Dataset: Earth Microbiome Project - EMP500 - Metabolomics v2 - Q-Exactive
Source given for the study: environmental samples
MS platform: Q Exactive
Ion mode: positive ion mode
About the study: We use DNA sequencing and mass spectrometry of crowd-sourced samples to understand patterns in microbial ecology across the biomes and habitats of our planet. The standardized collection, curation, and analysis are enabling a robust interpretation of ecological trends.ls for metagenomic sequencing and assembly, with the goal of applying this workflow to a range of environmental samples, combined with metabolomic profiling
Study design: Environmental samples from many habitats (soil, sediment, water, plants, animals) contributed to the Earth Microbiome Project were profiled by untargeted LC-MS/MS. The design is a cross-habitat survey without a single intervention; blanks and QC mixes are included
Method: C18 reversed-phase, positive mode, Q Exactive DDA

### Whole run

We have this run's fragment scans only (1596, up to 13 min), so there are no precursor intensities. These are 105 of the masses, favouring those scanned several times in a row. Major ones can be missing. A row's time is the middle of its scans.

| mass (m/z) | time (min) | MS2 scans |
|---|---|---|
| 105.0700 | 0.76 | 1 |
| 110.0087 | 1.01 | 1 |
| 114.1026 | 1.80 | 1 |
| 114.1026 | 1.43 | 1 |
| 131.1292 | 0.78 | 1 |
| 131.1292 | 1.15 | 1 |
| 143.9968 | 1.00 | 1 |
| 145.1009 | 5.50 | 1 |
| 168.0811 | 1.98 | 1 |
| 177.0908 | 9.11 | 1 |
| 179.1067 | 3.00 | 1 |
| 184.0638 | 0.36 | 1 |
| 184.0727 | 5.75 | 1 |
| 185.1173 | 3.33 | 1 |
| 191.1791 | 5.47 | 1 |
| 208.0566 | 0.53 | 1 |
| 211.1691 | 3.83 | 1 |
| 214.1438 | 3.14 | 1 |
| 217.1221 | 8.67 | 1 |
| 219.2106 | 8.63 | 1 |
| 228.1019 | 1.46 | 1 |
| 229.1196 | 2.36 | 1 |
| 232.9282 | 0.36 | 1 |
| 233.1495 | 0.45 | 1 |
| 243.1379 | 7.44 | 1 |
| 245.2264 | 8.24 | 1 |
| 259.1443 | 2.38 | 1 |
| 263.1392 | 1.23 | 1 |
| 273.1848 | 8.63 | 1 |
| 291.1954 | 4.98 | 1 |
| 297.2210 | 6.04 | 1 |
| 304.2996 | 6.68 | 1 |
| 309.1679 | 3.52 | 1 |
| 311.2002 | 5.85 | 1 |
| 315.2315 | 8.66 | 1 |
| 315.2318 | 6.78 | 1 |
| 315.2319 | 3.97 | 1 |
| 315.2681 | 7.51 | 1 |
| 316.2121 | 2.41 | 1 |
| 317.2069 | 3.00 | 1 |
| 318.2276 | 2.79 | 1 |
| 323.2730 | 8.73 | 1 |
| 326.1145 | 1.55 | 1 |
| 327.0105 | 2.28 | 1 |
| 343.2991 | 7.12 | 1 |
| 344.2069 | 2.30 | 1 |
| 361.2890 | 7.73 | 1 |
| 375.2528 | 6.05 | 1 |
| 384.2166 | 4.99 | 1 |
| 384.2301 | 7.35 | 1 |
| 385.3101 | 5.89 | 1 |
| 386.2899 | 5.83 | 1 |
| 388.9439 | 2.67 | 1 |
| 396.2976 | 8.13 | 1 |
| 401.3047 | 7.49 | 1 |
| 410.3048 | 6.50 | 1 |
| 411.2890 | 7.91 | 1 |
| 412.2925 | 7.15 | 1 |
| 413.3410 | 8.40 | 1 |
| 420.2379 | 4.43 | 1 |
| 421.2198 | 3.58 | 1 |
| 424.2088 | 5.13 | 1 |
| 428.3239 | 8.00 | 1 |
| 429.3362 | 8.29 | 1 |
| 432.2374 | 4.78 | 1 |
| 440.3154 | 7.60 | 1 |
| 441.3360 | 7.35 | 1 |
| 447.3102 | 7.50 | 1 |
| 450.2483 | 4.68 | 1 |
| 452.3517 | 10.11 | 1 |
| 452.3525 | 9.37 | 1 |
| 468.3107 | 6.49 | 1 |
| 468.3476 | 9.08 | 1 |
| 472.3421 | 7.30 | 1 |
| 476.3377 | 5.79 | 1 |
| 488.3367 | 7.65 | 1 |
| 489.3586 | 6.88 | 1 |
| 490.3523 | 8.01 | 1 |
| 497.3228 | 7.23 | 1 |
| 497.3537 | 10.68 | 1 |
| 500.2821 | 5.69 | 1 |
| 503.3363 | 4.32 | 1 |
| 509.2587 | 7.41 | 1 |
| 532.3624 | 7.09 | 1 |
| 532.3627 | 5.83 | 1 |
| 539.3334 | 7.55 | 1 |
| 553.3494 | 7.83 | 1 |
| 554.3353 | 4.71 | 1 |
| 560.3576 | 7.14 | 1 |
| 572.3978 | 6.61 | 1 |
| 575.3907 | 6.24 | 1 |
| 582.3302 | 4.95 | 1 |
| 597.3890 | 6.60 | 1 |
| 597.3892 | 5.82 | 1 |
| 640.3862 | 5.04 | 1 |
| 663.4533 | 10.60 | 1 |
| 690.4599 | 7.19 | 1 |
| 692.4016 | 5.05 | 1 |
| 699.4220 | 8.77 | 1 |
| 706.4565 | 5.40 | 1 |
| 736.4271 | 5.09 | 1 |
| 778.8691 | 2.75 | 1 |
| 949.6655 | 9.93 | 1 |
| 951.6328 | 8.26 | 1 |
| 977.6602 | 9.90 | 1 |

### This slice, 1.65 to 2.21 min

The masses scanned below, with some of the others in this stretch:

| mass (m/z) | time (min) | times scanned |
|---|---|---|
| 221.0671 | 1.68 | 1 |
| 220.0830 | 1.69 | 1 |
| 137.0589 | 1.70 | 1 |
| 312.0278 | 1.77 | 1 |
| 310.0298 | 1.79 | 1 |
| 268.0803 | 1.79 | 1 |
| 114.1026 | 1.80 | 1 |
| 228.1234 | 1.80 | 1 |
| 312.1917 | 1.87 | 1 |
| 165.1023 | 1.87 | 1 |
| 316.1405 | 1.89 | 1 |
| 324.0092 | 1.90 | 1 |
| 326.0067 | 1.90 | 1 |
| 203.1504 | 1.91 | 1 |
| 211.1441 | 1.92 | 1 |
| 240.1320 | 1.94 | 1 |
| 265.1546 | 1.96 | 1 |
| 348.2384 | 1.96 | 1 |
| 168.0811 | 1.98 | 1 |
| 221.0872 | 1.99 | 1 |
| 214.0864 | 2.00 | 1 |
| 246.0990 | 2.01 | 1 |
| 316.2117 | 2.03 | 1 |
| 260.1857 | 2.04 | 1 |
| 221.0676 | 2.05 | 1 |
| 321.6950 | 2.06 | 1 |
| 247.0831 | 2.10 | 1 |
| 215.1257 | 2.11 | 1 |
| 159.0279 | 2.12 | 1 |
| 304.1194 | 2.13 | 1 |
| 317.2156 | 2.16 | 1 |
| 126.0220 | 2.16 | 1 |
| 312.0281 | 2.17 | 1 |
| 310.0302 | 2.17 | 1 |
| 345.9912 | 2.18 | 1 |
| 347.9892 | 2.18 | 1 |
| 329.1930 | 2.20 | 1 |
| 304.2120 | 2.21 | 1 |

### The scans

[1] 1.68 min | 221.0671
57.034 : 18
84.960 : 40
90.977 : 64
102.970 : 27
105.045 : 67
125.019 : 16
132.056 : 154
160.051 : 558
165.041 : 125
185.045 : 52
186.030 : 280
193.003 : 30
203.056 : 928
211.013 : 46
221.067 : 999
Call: [M+H]+, C9H8N4O3, CCC(=O)c1cnc2[nH]c(=O)[nH]c(=O)c2n1, 6-propionylpteridine-2,4(1H,3H)-dione [level 2]. (Pteridines and derivatives).
Peak assignments:
  57.034 C3H5O+ (C6H4N4O2 lost)
  105.045 C6H5N2+ (C3H4N2O3 lost)
  132.056 C7H6N3+ (C2H3NO3 lost)
  160.051 C8H6N3O+ (CH3NO2 lost)
  165.041 C6H5N4O2+ from *c1cnc2[nH]c(=O)[nH]c(=O)c2n1
  185.045 C9H5N4O+ (2 H2O lost)
  203.056 C9H7N4O2+ (H2O lost)
  221.067 precursor

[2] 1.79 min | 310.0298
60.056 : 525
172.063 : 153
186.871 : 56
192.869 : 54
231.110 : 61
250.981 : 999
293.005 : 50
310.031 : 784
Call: Likely formula C11H12BrN5O ([M+H]+, ion C11H13BrN5O+). Confidence 0.98.
Candidates for C11H12BrN5O [M+H]+, with the chance of each:
  Monobromoisophakellin, NC1=NC23CCCN2C(=O)c2[nH]cc(Br)c2C3N1 (26%)
  monobromophakellin, NC1=NC23CCCN2C(=O)c2cc(Br)cn2C3N1 (4%)
  something else (70%)
Peak assignments:
  172.063 C10H8N2O+•
  250.981 C10H8BrN2O+ (CH5N3 lost)
  310.031 precursor

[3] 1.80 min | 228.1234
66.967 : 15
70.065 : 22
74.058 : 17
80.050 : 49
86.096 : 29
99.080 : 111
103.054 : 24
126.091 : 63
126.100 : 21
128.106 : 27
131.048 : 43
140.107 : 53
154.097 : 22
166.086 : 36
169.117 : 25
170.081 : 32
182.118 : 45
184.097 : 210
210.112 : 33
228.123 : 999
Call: The ion is C11H18NO4+. Confidence 0.94.
Peak assignments:
  70.065 C4H8N+ (C7H10O4 lost)
  80.050 C5H6N+ (C6H12O4 lost)
  86.096 C5H12N+ (C6H6O4 lost)
  99.080 C6H11O+ (C5H7NO3 lost)
  103.054 C8H7+
  126.091 C7H12NO+ (C4H6O3 lost)
  128.106 C7H14NO+ (C4H4O3 lost)
  131.048 C9H7O+
  140.107 C8H14NO+ (C3H4O3 lost)
  166.086 C9H12NO2+ (C2H6O2 lost)
  170.081 C8H12NO3+ (C3H6O lost)
  182.118 C10H16NO2+ (CH2O2 lost)
  184.097 C9H14NO3+ (C2H4O lost)
  210.112 C11H16NO3+ (H2O lost)
  228.123 precursor

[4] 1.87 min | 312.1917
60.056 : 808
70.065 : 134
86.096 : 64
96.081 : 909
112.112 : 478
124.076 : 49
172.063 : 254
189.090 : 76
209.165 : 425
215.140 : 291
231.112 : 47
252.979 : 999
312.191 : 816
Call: Likely formula C15H25N3O4 ([M+H]+, ion C15H26N3O4+). Confidence 0.87. Class: Carboxylic acids and derivatives. A better scan would help confirm this.
Candidates for C15H25N3O4 [M+H]+, with the chance of each:
  O=C(CCCCCCCCO)NC(Cc1cnc[nH]1)C(=O)O (in silico) (7%)
  CCCCCC1OC(O)CC1n1cnc(CC(N)C(=O)O)c1 (7%)
  something else (86%)
Peak assignments:
  70.065 C4H8N+
  86.096 C5H12N+
  96.081 C6H10N+
  112.112 C7H14N+
  124.076 C7H10NO+ (C8H16N2O3 lost)
  189.090 C12H13O2+
  209.165 C12H21N2O+ (C3H5NO3 lost)
  215.140 C10H19N2O3+ (C5H7NO lost)
  231.112 C13H15N2O2+
  312.191 precursor

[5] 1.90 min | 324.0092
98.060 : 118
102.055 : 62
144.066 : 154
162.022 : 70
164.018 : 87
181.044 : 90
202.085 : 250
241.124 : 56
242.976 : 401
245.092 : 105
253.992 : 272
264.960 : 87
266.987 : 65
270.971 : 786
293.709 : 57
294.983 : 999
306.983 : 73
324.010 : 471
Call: Likely formula C11H10BrN5O2 ([M+H]+, ion C11H11BrN5O2+). Confidence 0.96.
Candidates for C11H10BrN5O2 [M+H]+, with the chance of each:
  10Z-Hymenialdisine, NC1=NC(=O)C(=C2CCNC(=O)c3[nH]c(Br)cc32)N1 (33%)
  Nc1nc(O)c(C2=CCNC(=O)c3[nH]cc(Br)c32)[nH]1 (12%)
  something else (55%)
Peak assignments:
  98.060 C5H8NO+
  102.055 C4H8NO2+
  202.085 C10H10N4O+•
  242.976 C8H8BrN2O2+ (C3H3N3 lost)
  245.092 C11H11N5O2+•
  253.992 C9H9BrN3O+ (C2H2N2O lost)
  264.960 C10H6BrN2O2+ (CH5N3 lost)
  266.987 C9H8BrN4O+ (C2H3NO lost)
  294.983 C10H8BrN4O2+ (CH3N lost)
  306.983 C11H8BrN4O2+ (NH3 lost)
  324.010 precursor

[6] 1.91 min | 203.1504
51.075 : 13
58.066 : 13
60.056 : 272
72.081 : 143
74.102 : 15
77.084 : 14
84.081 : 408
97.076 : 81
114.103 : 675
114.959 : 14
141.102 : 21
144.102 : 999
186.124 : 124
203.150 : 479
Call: Likely formula C8H18N4O2 ([M+H]+, ion C8H19N4O2+). Confidence 0.98. Class: Carboxylic acids and derivatives.
Candidates for C8H18N4O2 [M+H]+, with the chance of each:
  N=C(N)NCCCCNCCC(=O)O (in silico) (11%)
  CC(NC(=N)NCCCCN)C(=O)O (7%)
  COCC(=O)NCCCCNC(=N)N (in silico) (6%)
  something else (76%)
Peak assignments:
  72.081 C4H10N+ (C4H9N3O2 lost)
  84.081 C5H10N+ (C3H9N3O2 lost)
  97.076 C5H9N2+ (C3H10N2O2 lost)
  114.103 C5H12N3+ (C3H7NO2 lost)
  144.102 C7H14NO2+ (CH5N3 lost)
  186.124 C8H16N3O2+ (NH3 lost)
  203.150 precursor

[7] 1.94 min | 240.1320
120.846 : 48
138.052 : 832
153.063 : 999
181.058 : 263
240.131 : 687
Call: Ion formula probably C9H19N3NaO3+. Confidence 0.81.
Peak assignments:
  138.052 C5H9NNaO2+ (C4H10N2O lost)
  153.063 C5H10N2NaO2+ (C4H9NO lost)
  181.058 C6H10N2NaO3+ (C3H9N lost)
  240.131 precursor

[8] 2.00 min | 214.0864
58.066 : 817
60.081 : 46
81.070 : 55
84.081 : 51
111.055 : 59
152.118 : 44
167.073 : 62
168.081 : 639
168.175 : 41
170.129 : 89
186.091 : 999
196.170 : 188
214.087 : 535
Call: Likely formula C13H11NO2 ([M+H]+, ion C13H12NO2+). Confidence 0.96. Class: Pyridines and derivatives.
Peak assignments:
  168.081 C12H10N+ (CH2O2 lost)
  186.091 C12H12NO+ (CO lost)
  214.087 precursor

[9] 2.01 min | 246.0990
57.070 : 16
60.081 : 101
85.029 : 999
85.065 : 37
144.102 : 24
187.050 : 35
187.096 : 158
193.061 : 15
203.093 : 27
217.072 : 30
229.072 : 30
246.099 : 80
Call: Likely formula C11H11N5O2 ([M+H]+, ion C11H12N5O2+). A better scan would help confirm this. Confidence 0.70.
Candidates for C11H11N5O2 [M+H]+, with the chance of each:
  N=C1NC(=O)C(=C2CCNC(=O)c3[nH]ccc32)N1 (36%)
  NC1=NC(=C2CNC(=O)c3[nH]ccc3C2)C(=O)N1 (3%)
  something else (61%)
Peak assignments:
  85.029 C4H5O2+ (C7H7N5 lost)
  246.099 precursor

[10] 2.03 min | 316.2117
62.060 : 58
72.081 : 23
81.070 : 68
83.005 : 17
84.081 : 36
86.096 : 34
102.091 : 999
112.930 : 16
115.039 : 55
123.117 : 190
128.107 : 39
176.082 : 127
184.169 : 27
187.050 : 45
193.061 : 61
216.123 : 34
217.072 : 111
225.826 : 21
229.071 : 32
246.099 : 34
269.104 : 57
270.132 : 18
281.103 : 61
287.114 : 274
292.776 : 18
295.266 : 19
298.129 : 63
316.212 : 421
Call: Likely formula C16H29NO5 ([M+H]+, ion C16H30NO5+). Confidence 0.91. Class: Fatty Acyls.
Candidates for C16H29NO5 [M+H]+, with the chance of each:
  COC(=O)CCC(=O)OCCN1C(C)(C)CC(O)CC1(C)C (10%)
  CC1(C)CC(OC(=O)CCCC(=O)O)CC(C)(C)N1CCO (in silico) (4%)
  COC(=O)CCC(=O)OC1CC(C)(C)N(CCO)C(C)(C)C1 (in silico) (4%)
  something else (82%)
Peak assignments:
  62.060 C2H8NO+
  81.070 C6H9+
  102.091 C5H12NO+
  115.039 C5H7O3+
  316.212 precursor

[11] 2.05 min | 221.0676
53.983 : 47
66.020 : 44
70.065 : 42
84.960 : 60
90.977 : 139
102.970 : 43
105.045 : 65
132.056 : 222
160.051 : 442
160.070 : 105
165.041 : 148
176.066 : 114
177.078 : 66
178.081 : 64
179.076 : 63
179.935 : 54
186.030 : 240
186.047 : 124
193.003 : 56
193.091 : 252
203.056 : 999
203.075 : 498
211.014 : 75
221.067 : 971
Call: Precursor loses H2O to 203.056, H2O + NH3 to 186.030. Low-mass fragments fit 165.041 C6H5N4O2+, 132.056 C7H6N3+, 105.045 C6H5N2+. No confident formula. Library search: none.

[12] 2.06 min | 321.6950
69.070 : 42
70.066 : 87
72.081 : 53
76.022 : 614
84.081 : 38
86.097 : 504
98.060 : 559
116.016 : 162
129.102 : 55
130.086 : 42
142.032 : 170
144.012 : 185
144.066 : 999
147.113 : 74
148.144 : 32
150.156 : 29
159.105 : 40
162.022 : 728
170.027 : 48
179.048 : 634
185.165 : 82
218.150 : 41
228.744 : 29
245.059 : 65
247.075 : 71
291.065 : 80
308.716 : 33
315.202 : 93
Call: Low-mass fragments fit 98.060 C5H8NO+, 86.097 C5H12N+, 72.081 C4H10N+, 70.066 C4H8N+. No confident formula. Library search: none.

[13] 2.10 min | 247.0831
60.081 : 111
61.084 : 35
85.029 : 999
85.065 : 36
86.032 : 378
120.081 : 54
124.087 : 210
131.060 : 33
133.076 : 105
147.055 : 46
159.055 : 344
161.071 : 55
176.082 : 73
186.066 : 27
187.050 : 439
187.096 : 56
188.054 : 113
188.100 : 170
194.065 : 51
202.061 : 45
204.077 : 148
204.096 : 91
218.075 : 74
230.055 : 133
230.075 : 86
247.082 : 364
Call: Likely formula C11H10N4O3 ([M+H]+, ion C11H11N4O3+). A better scan would help confirm this. Confidence 0.76.
Candidates for C11H10N4O3 [M+H]+, with the chance of each:
  Cc1ccccc1NN=C1C(=O)NC(=O)N=C1O (7%)
  OC1=NC(=C2CCN=C(O)c3[nH]ccc32)C(O)=N1 (6%)
  something else (87%)
Peak assignments:
  85.029 C4H5O2+ (C7H6N4O lost)
  120.081 C8H10N+ (C3HN3O3 lost)
  133.076 C8H9N2+ (C3H2N2O3 lost)
  147.055 C8H7N2O+ (C3H4N2O2 lost)
  159.055 C9H7N2O+ (C2H4N2O2 lost)
  161.071 C9H9N2O+ (C2H2N2O2 lost)
  176.082 C9H10N3O+ (C2HNO2 lost)
  187.050 C10H7N2O2+ (CH4N2O lost)
  202.061 C10H8N3O2+ (CH3NO lost)
  204.077 C10H10N3O2+ (HNCO lost)
  230.055 C11H8N3O3+ (NH3 lost)
  247.082 precursor

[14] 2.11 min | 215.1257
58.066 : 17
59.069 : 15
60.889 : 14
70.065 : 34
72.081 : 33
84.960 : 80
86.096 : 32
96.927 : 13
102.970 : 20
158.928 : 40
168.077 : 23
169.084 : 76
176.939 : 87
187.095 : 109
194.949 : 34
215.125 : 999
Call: Ion formula probably C14H16NO+. The selected precursor is its M+1 isotope peak.

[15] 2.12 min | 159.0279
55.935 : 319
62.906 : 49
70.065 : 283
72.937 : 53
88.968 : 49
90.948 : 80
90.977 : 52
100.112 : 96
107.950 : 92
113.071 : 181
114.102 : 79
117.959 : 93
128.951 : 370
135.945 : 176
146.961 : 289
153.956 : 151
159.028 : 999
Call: Ion formula probably C5H4N4NaO+. Another ion of the same compound would help confirm this. Some main peaks are unassigned, so the spectrum may be mixed.

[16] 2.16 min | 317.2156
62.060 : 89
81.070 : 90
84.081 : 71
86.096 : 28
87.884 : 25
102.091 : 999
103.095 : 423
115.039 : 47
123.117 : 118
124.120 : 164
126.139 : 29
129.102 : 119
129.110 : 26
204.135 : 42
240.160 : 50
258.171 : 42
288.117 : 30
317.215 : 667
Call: Low-mass fragments fit 102.091 C5H12NO+, 84.081 C5H10N+, 81.070 C6H9+, 62.060 C2H8NO+. No confident formula. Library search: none.

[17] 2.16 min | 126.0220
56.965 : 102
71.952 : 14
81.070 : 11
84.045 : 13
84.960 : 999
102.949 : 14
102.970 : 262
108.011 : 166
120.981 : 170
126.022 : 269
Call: The ion is C2H8NO3S+. Some main peaks are unassigned, so the spectrum may be mixed.

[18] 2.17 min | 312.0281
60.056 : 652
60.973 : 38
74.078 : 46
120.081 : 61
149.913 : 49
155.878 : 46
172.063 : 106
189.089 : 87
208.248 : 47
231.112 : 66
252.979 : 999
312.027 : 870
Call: Ion formula probably C11H13BrN5O+. The selected precursor is its M+2 isotope peak.

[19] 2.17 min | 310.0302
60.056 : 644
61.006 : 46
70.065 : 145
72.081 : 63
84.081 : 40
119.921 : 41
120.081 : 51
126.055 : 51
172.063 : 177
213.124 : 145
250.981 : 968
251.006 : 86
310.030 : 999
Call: Likely formula C11H12BrN5O ([M+H]+, ion C11H13BrN5O+). Confidence 0.95.
Candidates for C11H12BrN5O [M+H]+, with the chance of each:
  Monobromoisophakellin, NC1=NC23CCCN2C(=O)c2[nH]cc(Br)c2C3N1 (26%)
  monobromophakellin, NC1=NC23CCCN2C(=O)c2cc(Br)cn2C3N1 (4%)
  something else (70%)
Peak assignments:
  70.065 C4H8N+
  72.081 C4H10N+
  84.081 C5H10N+
  120.081 C8H10N+ (C3H3BrN4O lost)
  172.063 C8H6N5+ (C3H7BrO lost)
  250.981 C10H8BrN2O+ (CH5N3 lost)
  310.030 precursor

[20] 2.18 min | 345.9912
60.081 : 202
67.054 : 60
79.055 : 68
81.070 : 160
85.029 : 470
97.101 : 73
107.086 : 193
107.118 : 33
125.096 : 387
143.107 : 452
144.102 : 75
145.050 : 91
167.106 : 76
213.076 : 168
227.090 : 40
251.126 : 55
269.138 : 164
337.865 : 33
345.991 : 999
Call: The ion is C11H10BrN5NaO2+. Another ion of the same compound would help confirm this.

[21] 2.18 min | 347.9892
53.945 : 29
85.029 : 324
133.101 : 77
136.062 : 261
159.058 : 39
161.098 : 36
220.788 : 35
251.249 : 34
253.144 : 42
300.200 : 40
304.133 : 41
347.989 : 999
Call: Low-mass fragments fit 136.062 C5H6N5+, 85.029 C4H5O2+. No confident formula. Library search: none.

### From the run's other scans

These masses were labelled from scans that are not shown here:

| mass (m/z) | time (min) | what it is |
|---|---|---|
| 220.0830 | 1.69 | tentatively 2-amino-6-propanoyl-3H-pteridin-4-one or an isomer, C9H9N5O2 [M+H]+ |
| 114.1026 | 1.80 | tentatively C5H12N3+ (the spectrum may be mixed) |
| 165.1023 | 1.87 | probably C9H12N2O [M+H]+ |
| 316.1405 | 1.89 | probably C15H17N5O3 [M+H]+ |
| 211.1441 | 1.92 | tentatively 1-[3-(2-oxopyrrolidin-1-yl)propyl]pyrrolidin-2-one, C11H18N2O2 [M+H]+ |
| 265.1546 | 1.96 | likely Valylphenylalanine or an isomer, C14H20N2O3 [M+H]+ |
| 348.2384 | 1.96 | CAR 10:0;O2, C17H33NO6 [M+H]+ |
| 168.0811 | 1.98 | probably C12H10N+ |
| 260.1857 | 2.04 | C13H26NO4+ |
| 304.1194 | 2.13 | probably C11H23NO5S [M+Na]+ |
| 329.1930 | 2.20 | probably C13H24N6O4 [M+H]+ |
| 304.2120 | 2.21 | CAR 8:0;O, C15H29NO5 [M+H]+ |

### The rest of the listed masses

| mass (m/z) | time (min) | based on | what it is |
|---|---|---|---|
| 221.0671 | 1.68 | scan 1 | putatively 6-propionylpteridine-2,4(1H,3H)-dione, C9H8N4O3 [M+H]+ |
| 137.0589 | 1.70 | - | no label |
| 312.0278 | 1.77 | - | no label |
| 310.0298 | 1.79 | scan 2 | probably C11H12BrN5O [M+H]+ |
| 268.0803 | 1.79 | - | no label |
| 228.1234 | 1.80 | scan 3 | C11H18NO4+ |
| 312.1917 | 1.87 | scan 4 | probably C15H25N3O4 [M+H]+ |
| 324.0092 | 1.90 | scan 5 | probably C11H10BrN5O2 [M+H]+ |
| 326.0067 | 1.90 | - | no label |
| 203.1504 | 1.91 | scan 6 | probably C8H18N4O2 [M+H]+ |
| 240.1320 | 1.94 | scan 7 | tentatively C9H19N3NaO3+ |
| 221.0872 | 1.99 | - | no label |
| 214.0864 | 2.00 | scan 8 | probably C13H11NO2 [M+H]+ |
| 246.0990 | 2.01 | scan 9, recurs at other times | probably C11H11N5O2 [M+H]+ (perhaps background, or a peak's tail) |
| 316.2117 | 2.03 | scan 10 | probably C16H29NO5 [M+H]+ |
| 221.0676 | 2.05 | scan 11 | no label |
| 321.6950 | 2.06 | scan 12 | no label |
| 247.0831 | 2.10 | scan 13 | probably C11H10N4O3 [M+H]+ |
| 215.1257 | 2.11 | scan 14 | perhaps an isotope peak of C14H16NO+ |
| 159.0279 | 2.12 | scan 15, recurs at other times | tentatively C5H4N4NaO+ (the spectrum may be mixed) (perhaps background, or a peak's tail) |
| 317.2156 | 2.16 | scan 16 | no label |
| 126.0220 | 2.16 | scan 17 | probably C2H8NO3S+ (the spectrum may be mixed) |
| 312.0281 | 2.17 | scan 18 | perhaps an isotope peak of C11H13BrN5O+ |
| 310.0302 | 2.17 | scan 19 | probably C11H12BrN5O [M+H]+ |
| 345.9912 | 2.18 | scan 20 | probably C11H10BrN5NaO2+ |
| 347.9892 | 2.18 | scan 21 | no label |